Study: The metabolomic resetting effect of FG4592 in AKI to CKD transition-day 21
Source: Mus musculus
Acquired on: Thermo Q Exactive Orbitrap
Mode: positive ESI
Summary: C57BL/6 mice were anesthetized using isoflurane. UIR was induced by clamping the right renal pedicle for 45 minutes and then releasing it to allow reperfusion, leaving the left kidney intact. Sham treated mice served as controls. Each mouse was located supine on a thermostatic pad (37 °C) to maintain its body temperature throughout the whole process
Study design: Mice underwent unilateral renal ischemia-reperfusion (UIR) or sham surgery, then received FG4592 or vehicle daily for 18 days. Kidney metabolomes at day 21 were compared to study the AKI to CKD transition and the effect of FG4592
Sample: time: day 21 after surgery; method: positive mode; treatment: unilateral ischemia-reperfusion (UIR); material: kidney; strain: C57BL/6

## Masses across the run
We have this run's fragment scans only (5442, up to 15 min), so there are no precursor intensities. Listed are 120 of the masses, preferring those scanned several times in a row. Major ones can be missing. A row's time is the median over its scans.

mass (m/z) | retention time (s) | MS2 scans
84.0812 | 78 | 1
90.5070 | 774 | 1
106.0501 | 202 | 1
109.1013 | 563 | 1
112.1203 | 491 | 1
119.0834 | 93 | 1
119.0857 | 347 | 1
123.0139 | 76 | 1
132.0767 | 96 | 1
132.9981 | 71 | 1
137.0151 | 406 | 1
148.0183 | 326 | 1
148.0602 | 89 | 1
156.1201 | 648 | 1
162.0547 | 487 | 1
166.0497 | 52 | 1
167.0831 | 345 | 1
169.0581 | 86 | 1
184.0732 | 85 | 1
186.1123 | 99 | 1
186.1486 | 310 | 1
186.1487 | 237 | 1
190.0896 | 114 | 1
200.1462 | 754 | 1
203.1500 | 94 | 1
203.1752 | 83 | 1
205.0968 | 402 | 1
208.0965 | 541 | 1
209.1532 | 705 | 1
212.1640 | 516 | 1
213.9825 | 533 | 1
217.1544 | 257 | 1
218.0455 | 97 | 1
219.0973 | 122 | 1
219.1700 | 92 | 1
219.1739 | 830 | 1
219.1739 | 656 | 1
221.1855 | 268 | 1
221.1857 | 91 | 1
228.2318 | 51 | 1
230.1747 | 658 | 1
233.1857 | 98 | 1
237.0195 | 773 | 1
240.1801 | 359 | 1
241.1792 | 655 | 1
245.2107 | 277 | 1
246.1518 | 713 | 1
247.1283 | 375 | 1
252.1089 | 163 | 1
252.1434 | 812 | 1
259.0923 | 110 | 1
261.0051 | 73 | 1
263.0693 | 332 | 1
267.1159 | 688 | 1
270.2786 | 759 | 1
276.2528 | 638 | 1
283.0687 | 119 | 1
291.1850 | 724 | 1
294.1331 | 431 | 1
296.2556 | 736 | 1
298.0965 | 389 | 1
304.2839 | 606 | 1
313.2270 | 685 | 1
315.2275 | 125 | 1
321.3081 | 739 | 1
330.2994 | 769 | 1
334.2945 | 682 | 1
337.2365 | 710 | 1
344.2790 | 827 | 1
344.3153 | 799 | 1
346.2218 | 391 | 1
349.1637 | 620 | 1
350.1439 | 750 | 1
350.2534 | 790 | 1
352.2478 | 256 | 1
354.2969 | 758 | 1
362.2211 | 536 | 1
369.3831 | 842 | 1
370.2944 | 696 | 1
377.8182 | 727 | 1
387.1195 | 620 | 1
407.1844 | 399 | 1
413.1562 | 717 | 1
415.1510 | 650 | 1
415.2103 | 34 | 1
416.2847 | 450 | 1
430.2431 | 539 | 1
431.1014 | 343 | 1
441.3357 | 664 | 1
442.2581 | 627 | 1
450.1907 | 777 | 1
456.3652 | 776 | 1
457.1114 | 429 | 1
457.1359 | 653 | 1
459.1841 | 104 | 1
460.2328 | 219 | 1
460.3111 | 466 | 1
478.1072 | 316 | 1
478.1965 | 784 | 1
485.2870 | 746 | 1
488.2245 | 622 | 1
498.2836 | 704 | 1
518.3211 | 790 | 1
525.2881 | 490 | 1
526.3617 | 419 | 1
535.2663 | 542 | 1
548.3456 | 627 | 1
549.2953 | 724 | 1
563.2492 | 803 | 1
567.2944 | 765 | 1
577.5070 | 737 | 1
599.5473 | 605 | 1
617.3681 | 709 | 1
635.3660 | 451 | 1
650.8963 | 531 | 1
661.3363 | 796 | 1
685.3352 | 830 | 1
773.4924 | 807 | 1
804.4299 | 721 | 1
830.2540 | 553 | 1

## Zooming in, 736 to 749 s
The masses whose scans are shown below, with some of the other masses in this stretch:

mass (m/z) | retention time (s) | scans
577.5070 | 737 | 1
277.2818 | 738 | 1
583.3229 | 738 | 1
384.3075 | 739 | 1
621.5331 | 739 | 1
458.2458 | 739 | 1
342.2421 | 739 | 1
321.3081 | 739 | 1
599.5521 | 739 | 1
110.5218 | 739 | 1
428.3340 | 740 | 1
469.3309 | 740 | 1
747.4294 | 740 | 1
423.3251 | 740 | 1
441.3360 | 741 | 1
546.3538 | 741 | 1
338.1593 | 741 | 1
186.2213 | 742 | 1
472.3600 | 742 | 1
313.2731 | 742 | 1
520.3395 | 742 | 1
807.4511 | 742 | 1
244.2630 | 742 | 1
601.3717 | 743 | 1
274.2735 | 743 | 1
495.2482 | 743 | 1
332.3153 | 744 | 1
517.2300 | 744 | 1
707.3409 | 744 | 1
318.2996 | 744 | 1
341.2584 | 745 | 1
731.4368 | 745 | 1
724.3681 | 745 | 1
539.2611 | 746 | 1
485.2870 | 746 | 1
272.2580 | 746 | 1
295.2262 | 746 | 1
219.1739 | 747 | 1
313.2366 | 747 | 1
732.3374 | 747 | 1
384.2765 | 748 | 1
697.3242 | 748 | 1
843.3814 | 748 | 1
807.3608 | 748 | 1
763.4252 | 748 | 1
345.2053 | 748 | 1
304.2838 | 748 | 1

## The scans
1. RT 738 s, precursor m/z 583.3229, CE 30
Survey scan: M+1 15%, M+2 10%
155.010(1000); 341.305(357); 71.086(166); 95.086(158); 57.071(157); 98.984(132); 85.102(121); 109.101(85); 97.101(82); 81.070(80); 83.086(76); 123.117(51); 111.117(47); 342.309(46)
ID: Probably LPI 18:0, C27H53O12P, as [M+H-H2O]+. Estimated probability 0.81.
Peak formulas, by exact mass: 57.071 C4H9+; 71.086 C5H11+; 81.070 C6H9+; 83.086 C6H11+; 85.102 C6H13+; 95.086 C7H11+; 97.101 C7H13+; 98.984 H4O4P+; 109.101 C8H13+; 111.117 C8H15+; 123.117 C9H15+; 155.010 C3H8O5P+

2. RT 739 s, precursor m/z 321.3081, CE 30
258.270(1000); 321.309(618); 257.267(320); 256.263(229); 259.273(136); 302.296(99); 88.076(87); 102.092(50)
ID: Low-mass fragments fit 102.092 C5H12NO+, 88.076 C4H10NO+.

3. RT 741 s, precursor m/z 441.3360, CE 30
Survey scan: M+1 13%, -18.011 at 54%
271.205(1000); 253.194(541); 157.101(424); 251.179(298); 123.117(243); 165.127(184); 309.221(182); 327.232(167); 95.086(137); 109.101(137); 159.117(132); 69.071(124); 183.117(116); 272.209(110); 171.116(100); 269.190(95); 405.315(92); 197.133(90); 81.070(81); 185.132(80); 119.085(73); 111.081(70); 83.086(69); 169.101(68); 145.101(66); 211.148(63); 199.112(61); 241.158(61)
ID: Composition C29H45O3+; not identified further. Estimated probability 0.96. Likely class: Steroids and steroid derivatives.
Peak formulas, by exact mass: 69.071 C5H9+; 81.070 C6H9+; 83.086 C6H11+; 95.086 C7H11+; 109.101 C8H13+; 111.081 C7H11O+; 119.085 C9H11+; 123.117 C9H15+; 145.101 C11H13+; 157.101 C12H13+; 159.117 C12H15+; 165.127 C11H17O+; 169.101 C13H13+; 171.116 C13H15+; 183.117 C14H15+; 185.132 C14H17+; 197.133 C15H17+; 199.112 C14H15O+; 211.148 C16H19+; 241.158 C17H21O+; 251.179 C19H23+; 269.190 C19H25O+; 271.205 C19H27O+; 327.232 C22H31O2+; 405.315 C29H41O+ (2 H2O lost)

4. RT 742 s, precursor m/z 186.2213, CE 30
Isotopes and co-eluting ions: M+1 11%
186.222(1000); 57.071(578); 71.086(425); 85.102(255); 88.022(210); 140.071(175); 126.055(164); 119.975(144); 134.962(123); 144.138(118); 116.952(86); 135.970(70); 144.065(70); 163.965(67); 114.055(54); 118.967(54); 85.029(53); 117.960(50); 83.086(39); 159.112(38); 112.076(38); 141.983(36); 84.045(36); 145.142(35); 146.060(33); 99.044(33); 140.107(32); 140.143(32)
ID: Composition C12H28N+; not identified further. Estimated probability 1.00. Likely class: Organonitrogen compounds.
Peak formulas, by exact mass: 57.071 C4H9+; 71.086 C5H11+; 83.086 C6H11+; 85.102 C6H13+; 186.222 C12H28N+ (precursor)

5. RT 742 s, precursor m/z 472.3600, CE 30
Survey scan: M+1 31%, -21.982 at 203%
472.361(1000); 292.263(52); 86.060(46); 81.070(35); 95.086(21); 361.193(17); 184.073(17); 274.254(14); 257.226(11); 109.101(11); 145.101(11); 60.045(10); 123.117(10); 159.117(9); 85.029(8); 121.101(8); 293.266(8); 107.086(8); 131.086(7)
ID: Low-mass fragments fit 145.101 C11H13+, 131.086 C10H11+, 123.117 C9H15+, 121.101 C9H13+, 109.101 C8H13+, 107.086 C8H11+, 95.086 C7H11+, 86.060 C4H8NO+, 85.029 C4H5O2+, 81.070 C6H9+, 60.045 C2H6NO+.

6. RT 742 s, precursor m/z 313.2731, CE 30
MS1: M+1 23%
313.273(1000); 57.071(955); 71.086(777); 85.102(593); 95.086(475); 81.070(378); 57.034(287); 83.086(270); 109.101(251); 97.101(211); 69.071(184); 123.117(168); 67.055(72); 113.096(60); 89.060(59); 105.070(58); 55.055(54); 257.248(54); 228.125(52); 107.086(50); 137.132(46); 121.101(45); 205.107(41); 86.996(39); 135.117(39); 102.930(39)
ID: [M+H-H2O]+ of MG 16:0, C19H38O4. Estimated probability 0.91.
Peak formulas, by exact mass: 55.055 C4H7+; 57.034 C3H5O+; 57.071 C4H9+; 67.055 C5H7+; 69.071 C5H9+; 71.086 C5H11+; 81.070 C6H9+; 83.086 C6H11+; 85.102 C6H13+; 95.086 C7H11+; 97.101 C7H13+; 105.070 C8H9+; 107.086 C8H11+; 109.101 C8H13+; 113.096 C7H13O+; 121.101 C9H13+; 123.117 C9H15+; 135.117 C10H15+; 137.132 C10H17+; 257.248 C16H33O2+ (C3H4O lost); 313.273 C19H37O3+ (precursor)

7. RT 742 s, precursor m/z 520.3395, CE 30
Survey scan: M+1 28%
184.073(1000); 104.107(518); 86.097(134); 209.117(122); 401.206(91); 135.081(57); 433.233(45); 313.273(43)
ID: lysophosphatidylcholine; LPC 18:2; C26H50NO7P; [M+H]+.
Peak formulas, by exact mass: 86.097 C5H12N+; 104.107 C5H14NO+; 135.081 C9H11O+; 184.073 C5H15NO4P+; 209.117 C12H17O3+

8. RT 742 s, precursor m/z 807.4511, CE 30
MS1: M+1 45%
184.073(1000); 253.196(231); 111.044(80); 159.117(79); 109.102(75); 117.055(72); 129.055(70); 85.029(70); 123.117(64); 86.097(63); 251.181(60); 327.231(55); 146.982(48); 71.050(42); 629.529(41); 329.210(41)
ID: Low-mass fragments fit 159.117 C12H15+, 129.055 C6H9O3+, 123.117 C9H15+, 117.055 C5H9O3+, 111.044 C6H7O2+, 109.102 C8H13+, 86.097 C5H12N+, 85.029 C4H5O2+.

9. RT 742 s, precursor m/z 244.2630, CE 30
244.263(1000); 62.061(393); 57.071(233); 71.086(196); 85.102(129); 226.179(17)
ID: Ion C15H34NO+, likely [M+H]+ of C15H33NO; structure open. Estimated probability 0.99.
Candidates for C15H33NO [M+H]+, with the chance of each: 0.16 2-(tridecan-2-ylamino)ethanol, CCCCCCCCCCCC(C)NCCO; 0.84 something else
Peak formulas, by exact mass: 57.071 C4H9+; 62.061 C2H8NO+; 71.086 C5H11+; 85.102 C6H13+; 244.263 C15H34NO+ (precursor)

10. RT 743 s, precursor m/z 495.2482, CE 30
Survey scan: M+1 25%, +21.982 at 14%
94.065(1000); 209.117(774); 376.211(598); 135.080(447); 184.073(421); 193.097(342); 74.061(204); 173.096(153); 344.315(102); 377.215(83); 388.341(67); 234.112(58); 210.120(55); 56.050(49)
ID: Low-mass fragments fit 135.080 C9H11O+, 94.065 C6H8N+, 74.061 C3H8NO+.

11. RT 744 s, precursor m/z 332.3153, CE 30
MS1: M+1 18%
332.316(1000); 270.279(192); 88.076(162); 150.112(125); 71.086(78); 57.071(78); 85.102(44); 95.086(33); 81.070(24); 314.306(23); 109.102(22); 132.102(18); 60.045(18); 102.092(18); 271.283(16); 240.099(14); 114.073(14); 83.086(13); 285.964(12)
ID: Ion C19H42NO3+, likely [M+H]+ of C19H41NO3; structure open. Estimated probability 0.87.
Candidates for C19H41NO3 [M+H]+, with the chance of each: 0.18 CCCCCCCCCCCCCN(CCO)CCOCCO (in silico); 0.82 something else
Peak formulas, by exact mass: 57.071 C4H9+; 60.045 C2H6NO+; 71.086 C5H11+; 81.070 C6H9+; 83.086 C6H11+; 85.102 C6H13+; 88.076 C4H10NO+; 95.086 C7H11+; 102.092 C5H12NO+; 109.102 C8H13+; 132.102 C6H14NO2+; 150.112 C6H16NO3+; 270.279 C17H36NO+ (C2H6O2 lost); 314.306 C19H40NO2+ (H2O lost); 332.316 C19H42NO3+ (precursor)

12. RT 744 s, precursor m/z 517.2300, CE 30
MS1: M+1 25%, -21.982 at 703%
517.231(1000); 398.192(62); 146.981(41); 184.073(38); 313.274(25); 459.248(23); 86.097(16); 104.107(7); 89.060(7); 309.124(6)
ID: Low-mass fragments fit 104.107 C5H14NO+, 89.060 C4H9O2+, 86.097 C5H12N+.

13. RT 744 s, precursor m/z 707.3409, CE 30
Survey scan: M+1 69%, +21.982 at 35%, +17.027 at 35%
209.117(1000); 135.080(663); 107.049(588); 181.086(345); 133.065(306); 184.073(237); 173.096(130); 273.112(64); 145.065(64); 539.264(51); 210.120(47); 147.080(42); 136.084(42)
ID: Low-mass fragments fit 135.080 C9H11O+, 133.065 C9H9O+, 107.049 C7H7O+.

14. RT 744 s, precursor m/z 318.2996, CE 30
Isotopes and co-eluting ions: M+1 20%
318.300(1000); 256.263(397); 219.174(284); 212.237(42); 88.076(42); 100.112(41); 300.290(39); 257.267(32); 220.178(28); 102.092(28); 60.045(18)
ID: Composition C18H40NO3+; not identified further. Estimated probability 1.00.
Peak formulas, by exact mass: 60.045 C2H6NO+; 88.076 C4H10NO+; 100.112 C6H14N+; 102.092 C5H12NO+; 212.237 C14H30N+; 256.263 C16H34NO+ (C2H6O2 lost); 300.290 C18H38NO2+ (H2O lost); 318.300 C18H40NO3+ (precursor)

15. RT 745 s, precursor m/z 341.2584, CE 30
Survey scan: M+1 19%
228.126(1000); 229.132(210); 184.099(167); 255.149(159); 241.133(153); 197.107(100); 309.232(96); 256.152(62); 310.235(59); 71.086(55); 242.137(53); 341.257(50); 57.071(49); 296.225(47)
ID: Ion C22H33N2O+, likely [M+H]+ of C22H32N2O; structure open. Estimated probability 0.85.
Peak formulas, by exact mass: 57.071 C4H9+; 71.086 C5H11+; 184.099 C12H12N2+•; 197.107 C13H13N2+; 228.126 C14H16N2O+•; 241.133 C15H17N2O+; 255.149 C16H19N2O+ (C6H14 lost); 309.232 C21H29N2+ (CH4O lost); 341.257 C22H33N2O+ (precursor)

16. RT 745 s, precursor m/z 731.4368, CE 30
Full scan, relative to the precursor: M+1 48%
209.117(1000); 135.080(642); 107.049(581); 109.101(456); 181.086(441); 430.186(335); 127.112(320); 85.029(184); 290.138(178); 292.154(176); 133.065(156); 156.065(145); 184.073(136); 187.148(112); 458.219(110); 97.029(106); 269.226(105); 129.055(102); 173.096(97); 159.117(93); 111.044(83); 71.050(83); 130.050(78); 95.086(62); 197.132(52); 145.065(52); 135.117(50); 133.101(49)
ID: Ion formula probably C41H63O11+. This scan alone may not settle the call. Estimated probability 0.76.
Peak formulas, by exact mass: 71.050 C4H7O+; 85.029 C4H5O2+; 95.086 C7H11+; 97.029 C5H5O2+; 107.049 C7H7O+; 109.101 C8H13+; 111.044 C6H7O2+; 127.112 C8H15O+; 129.055 C6H9O3+; 133.065 C9H9O+; 133.101 C10H13+; 135.080 C9H11O+; 135.117 C10H15+; 145.065 C10H9O+; 159.117 C12H15+; 173.096 C12H13O+; 181.086 C10H13O3+; 187.148 C14H19+; 197.132 C15H17+; 209.117 C12H17O3+

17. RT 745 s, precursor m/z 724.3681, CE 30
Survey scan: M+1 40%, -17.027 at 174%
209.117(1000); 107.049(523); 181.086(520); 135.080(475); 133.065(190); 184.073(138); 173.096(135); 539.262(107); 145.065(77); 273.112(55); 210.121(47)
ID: Low-mass fragments fit 173.096 C12H13O+, 145.065 C10H9O+, 135.080 C9H11O+, 107.049 C7H7O+.

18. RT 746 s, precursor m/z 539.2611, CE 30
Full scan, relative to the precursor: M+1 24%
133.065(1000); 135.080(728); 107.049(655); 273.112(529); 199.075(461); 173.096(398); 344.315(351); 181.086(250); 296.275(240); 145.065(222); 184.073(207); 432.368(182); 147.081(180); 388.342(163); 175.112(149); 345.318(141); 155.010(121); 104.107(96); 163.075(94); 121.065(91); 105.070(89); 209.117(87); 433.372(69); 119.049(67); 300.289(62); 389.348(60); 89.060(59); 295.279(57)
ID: Low-mass fragments fit 145.065 C10H9O+, 135.080 C9H11O+, 121.065 C8H9O+, 107.049 C7H7O+, 105.070 C8H9+, 104.107 C5H14NO+, 89.060 C4H9O2+.

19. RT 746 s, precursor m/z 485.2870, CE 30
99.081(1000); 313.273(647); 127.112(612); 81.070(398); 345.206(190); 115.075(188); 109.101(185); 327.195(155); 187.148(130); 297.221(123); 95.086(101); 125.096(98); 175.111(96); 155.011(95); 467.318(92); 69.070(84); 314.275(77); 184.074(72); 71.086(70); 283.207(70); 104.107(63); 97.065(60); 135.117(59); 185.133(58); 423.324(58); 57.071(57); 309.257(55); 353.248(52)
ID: A weak lead: LPG 16:0, C22H45O9P, [M+H]+. Estimated probability 0.58. The spectrum may be mixed.
Peak formulas, by exact mass: 57.071 C4H9+; 69.070 C5H9+; 71.086 C5H11+; 81.070 C6H9+; 95.086 C7H11+; 97.065 C6H9O+; 99.081 C6H11O+; 109.101 C8H13+; 115.075 C6H11O2+; 125.096 C8H13O+; 127.112 C8H15O+; 135.117 C10H15+; 155.011 C3H8O5P+; 175.111 C12H15O+; 185.133 C14H17+; 187.148 C14H19+

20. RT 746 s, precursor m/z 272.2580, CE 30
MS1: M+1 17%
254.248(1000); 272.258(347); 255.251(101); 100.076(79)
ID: Composition C16H34NO2+; not identified further. Estimated probability 1.00.
Peak formulas, by exact mass: 100.076 C5H10NO+; 254.248 C16H32NO+ (H2O lost); 272.258 C16H34NO2+ (precursor)

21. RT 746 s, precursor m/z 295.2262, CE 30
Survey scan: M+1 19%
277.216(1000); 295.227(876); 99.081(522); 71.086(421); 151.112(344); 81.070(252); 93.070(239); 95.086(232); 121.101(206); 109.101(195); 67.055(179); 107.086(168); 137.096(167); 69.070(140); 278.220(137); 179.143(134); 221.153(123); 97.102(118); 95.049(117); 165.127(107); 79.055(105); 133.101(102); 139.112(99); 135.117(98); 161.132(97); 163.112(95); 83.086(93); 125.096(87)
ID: Composition C18H31O3+; not identified further. Estimated probability 1.00.
Peak formulas, by exact mass: 67.055 C5H7+; 69.070 C5H9+; 71.086 C5H11+; 79.055 C6H7+; 81.070 C6H9+; 83.086 C6H11+; 93.070 C7H9+; 95.049 C6H7O+; 95.086 C7H11+; 97.102 C7H13+; 99.081 C6H11O+; 107.086 C8H11+; 109.101 C8H13+; 121.101 C9H13+; 125.096 C8H13O+; 133.101 C10H13+; 135.117 C10H15+; 137.096 C9H13O+; 139.112 C9H15O+; 151.112 C10H15O+; 161.132 C12H17+; 163.112 C11H15O+; 165.127 C11H17O+; 179.143 C12H19O+; 221.153 C14H21O2+ (C4H10O lost); 277.216 C18H29O2+ (H2O lost); 295.227 C18H31O3+ (precursor)

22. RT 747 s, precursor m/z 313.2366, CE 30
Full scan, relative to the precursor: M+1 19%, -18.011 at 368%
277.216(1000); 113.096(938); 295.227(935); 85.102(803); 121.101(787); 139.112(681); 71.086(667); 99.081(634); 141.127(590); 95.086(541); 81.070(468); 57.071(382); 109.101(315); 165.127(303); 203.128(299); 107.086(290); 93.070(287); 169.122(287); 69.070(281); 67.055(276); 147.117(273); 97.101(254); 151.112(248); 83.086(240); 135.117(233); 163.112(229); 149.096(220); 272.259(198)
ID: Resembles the [M+H-H2O]+ spectrum of FA 18:1;O2 (m/z 297.2424); the precursor differs by +O. That gives C18H33O4+. Most simply an extra oxygen (hydroxylated or oxidized form), position undetermined. The scaffold is a hypothesis.
Peak formulas, by exact mass: 57.071 C4H9+; 67.055 C5H7+; 69.070 C5H9+; 71.086 C5H11+; 81.070 C6H9+; 83.086 C6H11+; 85.102 C6H13+; 93.070 C7H9+; 95.086 C7H11+; 97.101 C7H13+; 99.081 C6H11O+; 107.086 C8H11+; 109.101 C8H13+; 113.096 C7H13O+; 121.101 C9H13+; 135.117 C10H15+; 139.112 C9H15O+; 147.117 C11H15+; 149.096 C10H13O+; 151.112 C10H15O+; 163.112 C11H15O+; 165.127 C11H17O+; 169.122 C10H17O2+; 277.216 C18H29O2+ (2 H2O lost); 295.227 C18H31O3+ (H2O lost)

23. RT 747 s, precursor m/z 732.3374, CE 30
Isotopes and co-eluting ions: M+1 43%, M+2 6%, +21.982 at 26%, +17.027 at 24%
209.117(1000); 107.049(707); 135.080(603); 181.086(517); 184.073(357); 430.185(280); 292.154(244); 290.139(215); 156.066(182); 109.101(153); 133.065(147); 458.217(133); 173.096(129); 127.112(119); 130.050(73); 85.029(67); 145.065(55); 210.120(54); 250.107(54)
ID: Ranked ion formulas (unconfirmed): C42H54NO6S2+, score 0.61; C41H50NO11+, score 0.38. Top candidate: [M+H]+ of C42H53NO6S2. Under C42H54NO6S2+: peaks explained: 430.185 C27H28NO2S+, 292.154 C16H22NO4+, 290.139 C16H20NO4+, 209.117 C12H17O3+, 181.086 C10H13O3+, 173.096 C12H13O+, 156.066 C7H10NO3+, 145.065 C10H9O+, 135.080 C9H11O+, 133.065 C9H9O+, 130.050 C5H8NO3+, 127.112 C8H15O+, 109.101 C8H13+, 107.049 C7H7O+, 85.029 C4H5O2+.

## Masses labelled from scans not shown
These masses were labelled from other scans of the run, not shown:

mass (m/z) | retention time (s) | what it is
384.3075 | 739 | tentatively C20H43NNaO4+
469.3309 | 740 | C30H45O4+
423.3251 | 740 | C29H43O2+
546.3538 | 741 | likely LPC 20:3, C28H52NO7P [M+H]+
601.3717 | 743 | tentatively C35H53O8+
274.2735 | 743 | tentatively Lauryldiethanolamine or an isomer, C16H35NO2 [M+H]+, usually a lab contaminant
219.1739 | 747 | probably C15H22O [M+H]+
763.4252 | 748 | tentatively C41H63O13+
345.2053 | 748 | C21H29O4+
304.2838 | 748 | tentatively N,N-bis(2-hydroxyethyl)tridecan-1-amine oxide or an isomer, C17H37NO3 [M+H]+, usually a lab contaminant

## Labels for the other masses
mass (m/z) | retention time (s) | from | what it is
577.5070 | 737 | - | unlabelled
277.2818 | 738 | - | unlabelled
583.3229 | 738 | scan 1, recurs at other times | likely LPI 18:0, C27H53O12P [M+H-H2O]+ (perhaps background, or a peak's tail)
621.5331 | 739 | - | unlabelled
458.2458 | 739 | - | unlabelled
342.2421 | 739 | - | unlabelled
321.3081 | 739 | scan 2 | unlabelled
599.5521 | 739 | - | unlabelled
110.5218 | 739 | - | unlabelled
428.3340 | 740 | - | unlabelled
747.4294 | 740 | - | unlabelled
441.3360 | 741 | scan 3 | C29H45O3+
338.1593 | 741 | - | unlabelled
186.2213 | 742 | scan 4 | C12H28N+
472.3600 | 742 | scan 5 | unlabelled
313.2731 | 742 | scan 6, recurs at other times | MG 16:0, C19H38O4 [M+H-H2O]+ (perhaps background, or a peak's tail)
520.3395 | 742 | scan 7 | LPC 18:2, C26H50NO7P [M+H]+
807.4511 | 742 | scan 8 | unlabelled
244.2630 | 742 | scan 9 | probably C15H33NO [M+H]+
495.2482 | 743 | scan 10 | unlabelled
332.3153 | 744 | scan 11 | probably C19H41NO3 [M+H]+
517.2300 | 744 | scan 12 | unlabelled
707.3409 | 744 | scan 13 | unlabelled
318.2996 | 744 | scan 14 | C18H40NO3+, in a PEG-type series, so probably a contaminant
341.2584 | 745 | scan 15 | probably C22H32N2O [M+H]+
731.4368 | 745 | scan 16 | tentatively C41H63O11+
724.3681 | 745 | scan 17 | unlabelled
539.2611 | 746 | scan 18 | unlabelled
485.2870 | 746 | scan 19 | tentatively LPG 16:0, C22H45O9P [M+H]+ (the spectrum may be mixed)
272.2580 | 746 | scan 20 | C16H34NO2+
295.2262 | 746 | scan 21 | C18H31O3+
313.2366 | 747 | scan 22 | C18H33O4+
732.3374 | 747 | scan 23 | unlabelled
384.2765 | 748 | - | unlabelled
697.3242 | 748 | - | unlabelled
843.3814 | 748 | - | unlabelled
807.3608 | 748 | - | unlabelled